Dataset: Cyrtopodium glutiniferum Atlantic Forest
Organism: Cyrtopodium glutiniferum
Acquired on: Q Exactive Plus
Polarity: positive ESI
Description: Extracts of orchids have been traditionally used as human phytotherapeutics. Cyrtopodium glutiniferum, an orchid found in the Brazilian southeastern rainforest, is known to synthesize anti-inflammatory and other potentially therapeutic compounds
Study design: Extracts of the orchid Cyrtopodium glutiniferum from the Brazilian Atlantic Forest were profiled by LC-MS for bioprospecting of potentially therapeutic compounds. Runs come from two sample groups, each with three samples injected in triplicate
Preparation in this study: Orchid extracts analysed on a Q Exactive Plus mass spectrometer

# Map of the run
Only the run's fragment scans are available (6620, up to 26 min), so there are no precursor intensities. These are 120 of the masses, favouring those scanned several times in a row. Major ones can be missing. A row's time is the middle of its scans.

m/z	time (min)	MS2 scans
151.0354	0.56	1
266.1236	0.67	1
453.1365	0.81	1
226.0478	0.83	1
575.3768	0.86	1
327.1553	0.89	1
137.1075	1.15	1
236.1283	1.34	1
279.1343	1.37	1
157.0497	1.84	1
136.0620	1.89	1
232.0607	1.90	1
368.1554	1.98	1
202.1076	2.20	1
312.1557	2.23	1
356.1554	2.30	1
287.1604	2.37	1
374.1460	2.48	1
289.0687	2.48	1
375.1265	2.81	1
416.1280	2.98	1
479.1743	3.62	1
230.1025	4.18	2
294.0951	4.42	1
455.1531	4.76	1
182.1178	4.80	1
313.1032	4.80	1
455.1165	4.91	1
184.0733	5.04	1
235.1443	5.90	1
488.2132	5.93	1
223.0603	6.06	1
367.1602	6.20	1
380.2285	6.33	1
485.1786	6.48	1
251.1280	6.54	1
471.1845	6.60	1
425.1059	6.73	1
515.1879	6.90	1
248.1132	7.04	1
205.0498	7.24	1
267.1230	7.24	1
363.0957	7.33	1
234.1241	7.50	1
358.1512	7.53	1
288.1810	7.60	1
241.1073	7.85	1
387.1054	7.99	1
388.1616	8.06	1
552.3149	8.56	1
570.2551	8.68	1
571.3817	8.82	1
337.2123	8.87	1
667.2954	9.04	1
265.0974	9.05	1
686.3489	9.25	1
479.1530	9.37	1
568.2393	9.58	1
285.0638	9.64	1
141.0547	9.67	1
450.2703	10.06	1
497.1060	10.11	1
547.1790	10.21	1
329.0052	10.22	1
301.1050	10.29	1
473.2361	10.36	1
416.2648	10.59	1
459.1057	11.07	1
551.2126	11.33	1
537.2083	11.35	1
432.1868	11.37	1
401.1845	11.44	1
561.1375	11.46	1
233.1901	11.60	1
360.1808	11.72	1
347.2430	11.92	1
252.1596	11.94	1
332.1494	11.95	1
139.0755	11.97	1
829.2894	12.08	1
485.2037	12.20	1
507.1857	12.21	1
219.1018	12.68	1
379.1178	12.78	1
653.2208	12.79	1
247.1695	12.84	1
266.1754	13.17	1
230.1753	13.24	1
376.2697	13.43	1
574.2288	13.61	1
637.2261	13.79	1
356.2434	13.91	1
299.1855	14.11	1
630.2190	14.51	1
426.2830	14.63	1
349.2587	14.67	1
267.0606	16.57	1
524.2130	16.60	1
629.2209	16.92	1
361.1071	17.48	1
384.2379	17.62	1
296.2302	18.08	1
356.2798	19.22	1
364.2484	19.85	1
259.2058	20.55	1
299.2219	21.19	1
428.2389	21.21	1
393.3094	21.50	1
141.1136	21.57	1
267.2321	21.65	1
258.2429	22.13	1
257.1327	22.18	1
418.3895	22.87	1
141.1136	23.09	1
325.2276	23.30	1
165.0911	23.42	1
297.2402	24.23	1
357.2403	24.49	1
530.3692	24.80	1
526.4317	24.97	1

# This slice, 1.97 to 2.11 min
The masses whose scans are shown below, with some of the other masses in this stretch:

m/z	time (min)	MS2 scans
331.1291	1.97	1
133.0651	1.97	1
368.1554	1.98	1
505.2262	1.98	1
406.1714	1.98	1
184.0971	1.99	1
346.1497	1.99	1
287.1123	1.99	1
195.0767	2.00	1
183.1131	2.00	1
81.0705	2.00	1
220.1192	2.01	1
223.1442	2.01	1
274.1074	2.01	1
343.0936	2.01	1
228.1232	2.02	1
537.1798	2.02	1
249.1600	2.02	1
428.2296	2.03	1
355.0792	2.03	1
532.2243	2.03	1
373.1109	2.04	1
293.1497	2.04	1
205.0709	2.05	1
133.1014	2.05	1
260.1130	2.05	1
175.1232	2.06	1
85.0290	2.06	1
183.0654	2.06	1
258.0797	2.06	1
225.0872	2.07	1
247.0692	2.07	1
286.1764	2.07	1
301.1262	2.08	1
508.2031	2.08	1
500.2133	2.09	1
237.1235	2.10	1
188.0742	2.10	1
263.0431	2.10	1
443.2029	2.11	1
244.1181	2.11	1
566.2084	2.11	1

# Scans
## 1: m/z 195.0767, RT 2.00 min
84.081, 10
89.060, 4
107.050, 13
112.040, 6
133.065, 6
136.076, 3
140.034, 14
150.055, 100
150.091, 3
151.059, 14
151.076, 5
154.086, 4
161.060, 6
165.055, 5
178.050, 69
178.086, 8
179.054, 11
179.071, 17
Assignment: C9H11N2O3+; most likely C9H10N2O3 as [M+H]+. No structure assigned.
Annotated peaks:
  178.050 = C9H8NO3+
  150.055 = C8H8NO2+
  140.034 = C6H6NO3+
  112.040 = C5H6NO2+
  107.050 = C7H7O+

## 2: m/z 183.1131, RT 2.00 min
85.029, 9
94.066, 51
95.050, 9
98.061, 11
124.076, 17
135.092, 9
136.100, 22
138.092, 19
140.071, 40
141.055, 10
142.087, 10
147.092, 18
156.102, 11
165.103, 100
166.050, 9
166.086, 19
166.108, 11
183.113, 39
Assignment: C9H15N2O2+; most likely C9H14N2O2 as [M+H]+. No structure assigned.
Annotated peaks:
  183.113 = C9H15N2O2+ (precursor)
  166.086 = C9H12NO2+
  165.103 = C9H13N2O+
  156.102 = C8H14NO2+
  147.092 = C9H11N2+
  142.087 = C7H12NO2+
  140.071 = C7H10NO2+
  138.092 = C8H12NO+
  136.100 = C8H12N2+•
  135.092 = C8H11N2+
  124.076 = C7H10NO+
  98.061 = C5H8NO+
  95.050 = C6H7O+
  94.066 = C6H8N+
  85.029 = C4H5O2+

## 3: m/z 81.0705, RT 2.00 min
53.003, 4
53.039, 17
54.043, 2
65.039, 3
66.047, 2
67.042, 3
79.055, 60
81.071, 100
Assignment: Precursor loses C2H4 to 53.039. By mass alone: 79.055 C6H7+.

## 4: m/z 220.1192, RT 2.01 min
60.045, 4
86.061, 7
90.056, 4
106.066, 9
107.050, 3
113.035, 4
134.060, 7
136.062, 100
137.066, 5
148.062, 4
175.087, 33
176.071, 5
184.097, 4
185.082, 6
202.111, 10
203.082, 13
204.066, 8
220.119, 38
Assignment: [M+H]+ of C10H13N5O: Zeatin, CC(=CCNc1nc[nH]c2ncnc1-2)CO, or an isomer much like it. Likely class: Imidazopyrimidines.
Annotated peaks:
  220.119 = C10H14N5O+ (precursor)
  185.082 = C10H9N4+
  136.062 = C5H6N5+
  134.060 = C8H8NO+
  106.066 = C7H8N+
  86.061 = C4H8NO+
  60.045 = C2H6NO+

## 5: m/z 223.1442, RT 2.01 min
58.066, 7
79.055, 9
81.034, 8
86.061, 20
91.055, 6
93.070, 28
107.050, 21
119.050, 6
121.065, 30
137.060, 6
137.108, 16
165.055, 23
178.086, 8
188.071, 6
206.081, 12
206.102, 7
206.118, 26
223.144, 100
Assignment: Composition C12H19N2O2+; not identified further.
Annotated peaks:
  223.144 = C12H19N2O2+ (precursor)
  206.118 = C12H16NO2+
  178.086 = C10H12NO2+
  137.108 = C8H13N2+
  137.060 = C8H9O2+
  121.065 = C8H9O+
  119.050 = C8H7O+
  107.050 = C7H7O+
  93.070 = C7H9+
  91.055 = C7H7+
  86.061 = C4H8NO+
  81.034 = C5H5O+
  79.055 = C6H7+
  58.066 = C3H8N+

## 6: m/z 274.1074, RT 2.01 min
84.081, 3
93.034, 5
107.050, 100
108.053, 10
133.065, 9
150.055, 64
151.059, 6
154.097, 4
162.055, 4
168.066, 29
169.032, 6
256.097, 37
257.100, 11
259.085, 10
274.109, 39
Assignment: C15H16NO4+; most likely C15H15NO4 as [M+H]+. No structure assigned.
Annotated peaks:
  274.109 = C15H16NO4+ (precursor)
  256.097 = C15H14NO3+
  168.066 = C8H10NO3+
  150.055 = C8H8NO2+
  133.065 = C9H9O+
  107.050 = C7H7O+
  93.034 = C6H5O+

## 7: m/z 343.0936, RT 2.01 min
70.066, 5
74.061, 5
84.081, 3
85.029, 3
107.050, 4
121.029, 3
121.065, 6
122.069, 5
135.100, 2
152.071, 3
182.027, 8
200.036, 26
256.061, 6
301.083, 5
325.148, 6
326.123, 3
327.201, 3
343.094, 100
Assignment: By mass alone: 152.071 C8H10NO2+, 121.065 C8H9O+, 107.050 C7H7O+, 85.029 C4H5O2+, 84.081 C5H10N+, 70.066 C4H8N+.

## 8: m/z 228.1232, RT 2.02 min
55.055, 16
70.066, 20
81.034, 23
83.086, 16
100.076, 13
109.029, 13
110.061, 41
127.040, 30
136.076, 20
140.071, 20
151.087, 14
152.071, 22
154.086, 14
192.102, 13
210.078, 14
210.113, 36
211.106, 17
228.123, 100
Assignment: Composition C11H18NO4+; not identified further.
Annotated peaks:
  228.123 = C11H18NO4+ (precursor)
  210.113 = C11H16NO3+
  192.102 = C11H14NO2+
  154.086 = C8H12NO2+
  152.071 = C8H10NO2+
  140.071 = C7H10NO2+
  136.076 = C8H10NO+
  127.040 = C6H7O3+
  110.061 = C6H8NO+
  109.029 = C6H5O2+
  100.076 = C5H10NO+
  83.086 = C6H11+
  81.034 = C5H5O+
  70.066 = C4H8N+
  55.055 = C4H7+

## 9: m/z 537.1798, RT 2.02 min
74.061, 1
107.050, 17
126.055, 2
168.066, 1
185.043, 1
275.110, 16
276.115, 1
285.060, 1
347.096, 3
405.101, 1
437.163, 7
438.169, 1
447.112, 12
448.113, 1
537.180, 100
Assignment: C20H34NaO15+; most likely C20H34O15 as [M+Na]+. No structure assigned. Another ion of the same compound would help confirm this.
Annotated peaks:
  537.180 = C20H34NaO15+ (precursor)
  447.112 = C16H24NaO13+
  437.163 = C16H30NaO12+
  347.096 = C12H20NaO10+
  285.060 = C10H14NaO8+
  275.110 = C10H20NaO7+
  107.050 = C7H7O+

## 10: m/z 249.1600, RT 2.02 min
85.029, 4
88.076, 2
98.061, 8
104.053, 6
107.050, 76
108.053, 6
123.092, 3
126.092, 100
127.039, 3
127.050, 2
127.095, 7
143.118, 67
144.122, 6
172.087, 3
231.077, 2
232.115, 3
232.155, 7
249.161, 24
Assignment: C14H21N2O2+; most likely C14H20N2O2 as [M+H]+. No structure assigned.
Annotated peaks:
  249.161 = C14H21N2O2+ (precursor)
  143.118 = C7H15N2O+
  126.092 = C7H12NO+
  107.050 = C7H7O+
  98.061 = C5H8NO+

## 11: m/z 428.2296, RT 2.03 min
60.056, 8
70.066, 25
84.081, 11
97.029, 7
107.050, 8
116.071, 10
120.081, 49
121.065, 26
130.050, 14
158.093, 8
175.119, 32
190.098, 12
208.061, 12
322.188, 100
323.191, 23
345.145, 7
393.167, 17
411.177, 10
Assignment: C22H30N5O4+; most likely C22H29N5O4 as [M+H]+. No structure assigned. Likely class: Carboxylic acids and derivatives.
Annotated peaks:
  322.188 = C15H24N5O3+
  208.061 = C10H10NO4+
  190.098 = C10H12N3O+
  175.119 = C6H15N4O2+
  158.093 = C6H12N3O2+
  130.050 = C5H8NO3+
  121.065 = C8H9O+
  120.081 = C8H10N+
  116.071 = C5H10NO2+
  107.050 = C7H7O+
  97.029 = C5H5O2+
  84.081 = C5H10N+
  70.066 = C4H8N+
Ranked candidates for C22H29N5O4 [M+H]+:
  NC(N)=NCCCC(NC(=O)C(Cc1ccccc1)NCc1ccccc1O)C(=O)O (in silico) (0.12)
  not listed (0.88)

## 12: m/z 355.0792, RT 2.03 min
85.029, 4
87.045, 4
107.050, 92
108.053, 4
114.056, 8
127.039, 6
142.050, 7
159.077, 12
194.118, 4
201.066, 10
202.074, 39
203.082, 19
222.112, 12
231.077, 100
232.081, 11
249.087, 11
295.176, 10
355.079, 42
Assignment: By mass alone: 159.077 C6H11N2O3+, 127.039 C6H7O3+, 114.056 C5H8NO2+, 107.050 C7H7O+.

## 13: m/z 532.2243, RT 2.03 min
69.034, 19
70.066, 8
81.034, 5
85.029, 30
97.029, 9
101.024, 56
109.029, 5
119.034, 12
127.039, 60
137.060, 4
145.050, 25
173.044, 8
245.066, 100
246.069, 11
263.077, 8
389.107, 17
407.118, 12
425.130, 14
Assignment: Elutes with scan 9, and the two masses fit one molecule, C20H34O15, as [M+Na]+ there and [M+NH4]+ here. The ion is then C20H38NO15+.
Annotated peaks:
  263.077 = C10H15O8+
  245.066 = C10H13O7+
  145.050 = C6H9O4+
  137.060 = C8H9O2+
  127.039 = C6H7O3+
  119.034 = C4H7O4+
  109.029 = C6H5O2+
  101.024 = C4H5O3+
  97.029 = C5H5O2+
  85.029 = C4H5O2+
  81.034 = C5H5O+
  69.034 = C4H5O+

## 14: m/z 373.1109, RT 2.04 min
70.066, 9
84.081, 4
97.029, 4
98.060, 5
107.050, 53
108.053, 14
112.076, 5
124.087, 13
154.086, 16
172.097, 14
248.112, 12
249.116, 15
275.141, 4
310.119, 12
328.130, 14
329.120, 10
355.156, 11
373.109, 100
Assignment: By mass alone: 154.086 C8H12NO2+, 124.087 C6H10N3+, 112.076 C6H10NO+, 107.050 C7H7O+, 98.060 C5H8NO+, 97.029 C5H5O2+, 84.081 C5H10N+, 70.066 C4H8N+.

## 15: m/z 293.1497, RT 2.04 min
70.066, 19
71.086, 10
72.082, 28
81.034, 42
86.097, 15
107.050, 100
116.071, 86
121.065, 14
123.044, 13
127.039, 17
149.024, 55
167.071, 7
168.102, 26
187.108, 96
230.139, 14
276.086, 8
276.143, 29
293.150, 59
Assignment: Tentative composition C15H21N2O4+.
Annotated peaks:
  293.150 = C15H21N2O4+ (precursor)
  187.108 = C8H15N2O3+
  168.102 = C9H14NO2+
  167.071 = C9H11O3+
  149.024 = C8H5O3+
  127.039 = C6H7O3+
  123.044 = C7H7O2+
  121.065 = C8H9O+
  116.071 = C5H10NO2+
  107.050 = C7H7O+
  86.097 = C5H12N+
  81.034 = C5H5O+
  72.082 = C4H10N+
  71.086 = C5H11+
  70.066 = C4H8N+
Ranked candidates for C15H20N2O4 [M+H]+:
  CC(NCc1ccccc1O)C(=O)N1CCCC1C(=O)O (0.10)
  not listed (0.90)

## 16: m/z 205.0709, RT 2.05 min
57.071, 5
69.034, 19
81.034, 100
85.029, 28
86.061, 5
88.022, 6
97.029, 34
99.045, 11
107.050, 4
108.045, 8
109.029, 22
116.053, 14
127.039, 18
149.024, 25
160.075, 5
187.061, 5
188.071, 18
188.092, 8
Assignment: Composition C8H13O6+; not identified further.
Annotated peaks:
  187.061 = C8H11O5+
  127.039 = C6H7O3+
  109.029 = C6H5O2+
  107.050 = C7H7O+
  99.045 = C5H7O2+
  97.029 = C5H5O2+
  85.029 = C4H5O2+
  81.034 = C5H5O+
  69.034 = C4H5O+
  57.071 = C4H9+

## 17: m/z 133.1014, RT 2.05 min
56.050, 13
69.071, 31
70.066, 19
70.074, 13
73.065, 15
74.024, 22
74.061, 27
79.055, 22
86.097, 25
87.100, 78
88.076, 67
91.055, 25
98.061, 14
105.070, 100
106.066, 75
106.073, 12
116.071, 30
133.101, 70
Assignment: Precursor loses C2H4 to 105.070, C3H6 to 91.055. By mass alone: 105.070 C8H9+, 91.055 C7H7+, 79.055 C6H7+.

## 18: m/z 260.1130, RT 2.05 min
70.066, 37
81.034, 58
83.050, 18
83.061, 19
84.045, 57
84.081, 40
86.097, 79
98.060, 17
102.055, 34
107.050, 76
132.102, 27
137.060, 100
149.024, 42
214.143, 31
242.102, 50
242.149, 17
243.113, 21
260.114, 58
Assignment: C11H18NO6+; most likely C11H17NO6 as [M+H]+. No structure assigned.
Annotated peaks:
  260.114 = C11H18NO6+ (precursor)
  149.024 = C8H5O3+
  137.060 = C8H9O2+
  132.102 = C6H14NO2+
  107.050 = C7H7O+
  102.055 = C4H8NO2+
  98.060 = C5H8NO+
  86.097 = C5H12N+
  84.081 = C5H10N+
  84.045 = C4H6NO+
  83.050 = C5H7O+
  81.034 = C5H5O+
  70.066 = C4H8N+
Ranked candidates for C11H17NO6 [M+H]+:
  CC(=O)CCCC(=O)NC(CCC(=O)O)C(=O)O (in silico) (0.05)
  Proacacipetalin, C=C(C)C(C#N)OC1OC(CO)C(O)C(O)C1O (0.05)
  not listed (0.90)

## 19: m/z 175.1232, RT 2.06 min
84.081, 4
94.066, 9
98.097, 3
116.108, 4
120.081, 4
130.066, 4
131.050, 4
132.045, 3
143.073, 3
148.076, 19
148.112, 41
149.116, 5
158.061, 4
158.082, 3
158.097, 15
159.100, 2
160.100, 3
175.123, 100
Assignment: Composition C11H15N2+; not identified further. May be an in-source fragment.
Annotated peaks:
  175.123 = C11H15N2+ (precursor)
  158.097 = C11H12N+
  148.112 = C10H14N+
  130.066 = C9H8N+
  120.081 = C8H10N+
  98.097 = C6H12N+
  94.066 = C6H8N+
  84.081 = C5H10N+

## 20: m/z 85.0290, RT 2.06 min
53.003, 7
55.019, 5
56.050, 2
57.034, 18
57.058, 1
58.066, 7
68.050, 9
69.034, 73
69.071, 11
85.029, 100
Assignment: Tentative composition C4H5O2+.

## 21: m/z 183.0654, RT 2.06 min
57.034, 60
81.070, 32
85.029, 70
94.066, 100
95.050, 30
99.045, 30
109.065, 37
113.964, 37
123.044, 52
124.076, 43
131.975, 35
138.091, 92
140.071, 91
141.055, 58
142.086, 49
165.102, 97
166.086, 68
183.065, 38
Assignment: Precursor loses C2H2O to 141.055, C2H4O2 to 123.044, C2H2O3 to 109.065. By mass alone: 141.055 C7H9O3+, 123.044 C7H7O2+, 109.065 C7H9O+, 99.045 C5H7O2+, 95.050 C6H7O+, 85.029 C4H5O2+, 81.070 C6H9+.

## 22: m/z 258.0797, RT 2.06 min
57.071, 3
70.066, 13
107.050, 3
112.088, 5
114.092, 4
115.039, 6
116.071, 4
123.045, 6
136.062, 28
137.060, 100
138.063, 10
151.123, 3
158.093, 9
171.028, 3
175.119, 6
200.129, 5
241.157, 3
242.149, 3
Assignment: [M+H]+ of C11H15NO4S; probably COc1cc(CNC(CS)C(=O)O)ccc1O or a near isomer.
Annotated peaks:
  137.060 = C8H9O2+
  123.045 = C7H7O2+
  115.039 = C5H7O3+
  70.066 = C4H8N+
Ranked candidates for C11H15NO4S [M+H]+:
  COc1cc(CNC(CS)C(=O)O)ccc1O (0.34)
  not listed (0.66)

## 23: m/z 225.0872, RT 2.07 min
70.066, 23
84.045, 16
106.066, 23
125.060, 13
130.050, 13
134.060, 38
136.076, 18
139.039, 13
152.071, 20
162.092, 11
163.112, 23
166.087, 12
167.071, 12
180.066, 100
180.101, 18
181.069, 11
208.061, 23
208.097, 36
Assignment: C10H13N2O4+; most likely C10H12N2O4 as [M+H]+. No structure assigned.
Annotated peaks:
  208.061 = C10H10NO4+
  180.066 = C9H10NO3+
  167.071 = C9H11O3+
  166.087 = C9H12NO2+
  152.071 = C8H10NO2+
  139.039 = C7H7O3+
  136.076 = C8H10NO+
  134.060 = C8H8NO+
  130.050 = C5H8NO3+
  125.060 = C7H9O2+
  106.066 = C7H8N+
  84.045 = C4H6NO+
  70.066 = C4H8N+
Ranked candidates:
  NC(=O)CCC(C(=O)O)n1cccc1C=O as [M+H]+ (in silico) (0.10)
  C#CCC(NC(=O)CCC(N)C(=O)O)C(=O)O as [M+H-H2O]+ (0.04)
  not listed (0.86)

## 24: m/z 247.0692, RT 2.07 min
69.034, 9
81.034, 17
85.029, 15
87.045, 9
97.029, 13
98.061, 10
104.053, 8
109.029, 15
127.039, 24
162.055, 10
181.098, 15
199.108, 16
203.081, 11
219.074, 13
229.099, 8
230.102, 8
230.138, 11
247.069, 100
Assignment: Elutes with scan 23, and together they fit one molecule, C10H12N2O4, as [M+H]+ there and [M+Na]+ here. The ion is then C10H12N2NaO4+.
Annotated peaks:
  247.069 = C10H12N2NaO4+ (precursor)
  219.074 = C9H12N2NaO3+
  162.055 = C9H8NO2+
  127.039 = C6H7O3+
  109.029 = C6H5O2+
  98.061 = C5H8NO+
  97.029 = C5H5O2+
  87.045 = C4H7O2+
  85.029 = C4H5O2+
  81.034 = C5H5O+
  69.034 = C4H5O+

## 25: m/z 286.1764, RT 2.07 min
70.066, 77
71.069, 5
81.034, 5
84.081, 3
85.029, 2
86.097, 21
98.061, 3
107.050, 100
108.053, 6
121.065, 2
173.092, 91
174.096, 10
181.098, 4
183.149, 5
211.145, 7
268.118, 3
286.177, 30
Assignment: C13H24N3O4+; most likely C13H23N3O4 as [M+H]+. No structure assigned. Likely class: Carboxylic acids and derivatives.
Annotated peaks:
  286.177 = C13H24N3O4+ (precursor)
  211.145 = C11H19N2O2+
  183.149 = C10H19N2O+
  181.098 = C9H13N2O2+
  173.092 = C7H13N2O3+
  107.050 = C7H7O+
  86.097 = C5H12N+
  81.034 = C5H5O+
  70.066 = C4H8N+
Ranked candidates for C13H23N3O4 [M+H]+:
  Leu-Pro-Gly, CC(C)CC(N)C(=O)N1CCCC1C(=O)NCC(=O)O (0.15)
  Ile-Pro-Gly, CCC(C)C(N)C(=O)N1CCCC1C(=O)NCC(=O)O (0.05)
  not listed (0.80)

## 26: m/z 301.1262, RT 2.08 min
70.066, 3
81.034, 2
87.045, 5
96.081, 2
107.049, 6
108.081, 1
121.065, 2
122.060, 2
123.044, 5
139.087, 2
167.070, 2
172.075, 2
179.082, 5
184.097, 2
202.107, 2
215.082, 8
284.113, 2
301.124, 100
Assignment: By mass alone: 139.087 C7H11N2O+, 123.044 C7H7O2+, 122.060 C7H8NO+, 121.065 C8H9O+, 108.081 C7H10N+, 107.049 C7H7O+, 96.081 C6H10N+, 87.045 C4H7O2+, 81.034 C5H5O+, 70.066 C4H8N+.

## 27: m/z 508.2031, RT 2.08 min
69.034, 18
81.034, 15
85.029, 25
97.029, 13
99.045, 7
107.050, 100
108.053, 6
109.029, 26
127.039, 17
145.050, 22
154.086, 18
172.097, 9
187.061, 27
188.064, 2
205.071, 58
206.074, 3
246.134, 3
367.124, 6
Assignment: C21H34NO13+; most likely C21H30O13 as [M+NH4]+. No structure assigned.
Annotated peaks:
  205.071 = C8H13O6+
  187.061 = C8H11O5+
  172.097 = C8H14NO3+
  154.086 = C8H12NO2+
  145.050 = C6H9O4+
  127.039 = C6H7O3+
  109.029 = C6H5O2+
  107.050 = C7H7O+
  99.045 = C5H7O2+
  97.029 = C5H5O2+
  85.029 = C4H5O2+
  81.034 = C5H5O+
  69.034 = C4H5O+

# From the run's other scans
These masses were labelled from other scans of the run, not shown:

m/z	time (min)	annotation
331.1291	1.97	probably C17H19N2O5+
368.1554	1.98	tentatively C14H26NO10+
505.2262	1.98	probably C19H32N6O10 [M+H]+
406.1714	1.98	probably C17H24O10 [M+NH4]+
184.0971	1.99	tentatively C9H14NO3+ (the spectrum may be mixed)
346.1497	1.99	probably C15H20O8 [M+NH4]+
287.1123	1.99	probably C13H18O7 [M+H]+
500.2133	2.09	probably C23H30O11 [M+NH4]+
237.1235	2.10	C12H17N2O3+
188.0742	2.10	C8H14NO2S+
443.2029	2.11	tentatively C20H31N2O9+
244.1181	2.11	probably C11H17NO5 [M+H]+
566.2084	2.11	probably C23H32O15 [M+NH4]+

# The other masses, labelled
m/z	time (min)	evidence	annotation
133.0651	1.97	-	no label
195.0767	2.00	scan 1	probably C9H10N2O3 [M+H]+
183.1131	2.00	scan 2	probably C9H14N2O2 [M+H]+
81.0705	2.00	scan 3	no label
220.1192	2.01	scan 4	Zeatin or an isomer, C10H13N5O [M+H]+
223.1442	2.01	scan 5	C12H19N2O2+
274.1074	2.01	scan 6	probably C15H15NO4 [M+H]+
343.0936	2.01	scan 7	no label
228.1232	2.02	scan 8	C11H18NO4+
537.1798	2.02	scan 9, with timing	probably [M+Na]+ of the molecule that gives 532.2243 (C20H34O15)
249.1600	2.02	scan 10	probably C14H20N2O2 [M+H]+
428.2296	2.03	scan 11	probably C22H29N5O4 [M+H]+
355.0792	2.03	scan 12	no label
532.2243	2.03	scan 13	probably C20H34O15 [M+NH4]+
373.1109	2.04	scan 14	no label
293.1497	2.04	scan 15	tentatively C15H21N2O4+
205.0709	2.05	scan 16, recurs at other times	C8H13O6+ (perhaps background, or a peak's tail)
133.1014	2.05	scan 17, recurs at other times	no label (perhaps background, or a peak's tail)
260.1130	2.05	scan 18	probably C11H17NO6 [M+H]+
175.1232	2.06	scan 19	C11H15N2+
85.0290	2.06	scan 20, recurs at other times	tentatively C4H5O2+ (perhaps background, or a peak's tail)
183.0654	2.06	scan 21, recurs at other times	no label (perhaps background, or a peak's tail)
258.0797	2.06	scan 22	likely COc1cc(CNC(CS)C(=O)O)ccc1O or an isomer, C11H15NO4S [M+H]+
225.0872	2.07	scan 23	probably C10H12N2O4 [M+H]+
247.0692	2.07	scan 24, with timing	probably [M+Na]+ of the molecule that gives 225.0872 (C10H12N2O4)
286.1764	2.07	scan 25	probably C13H23N3O4 [M+H]+
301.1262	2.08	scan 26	no label
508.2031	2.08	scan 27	probably C21H30O13 [M+NH4]+
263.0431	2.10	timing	probably [M+K]+ of the molecule that gives 225.0872 (C10H12N2O4)

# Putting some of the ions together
- At 2.03 min, 2 masses probably come from one molecule, C20H34O15: 532.2243 [M+NH4]+ and 537.1798 [M+Na]+.
- At 2.07 min, 3 masses probably come from one molecule, C10H12N2O4: 225.0872 [M+H]+, 247.0692 [M+Na]+ and 263.0431 [M+K]+.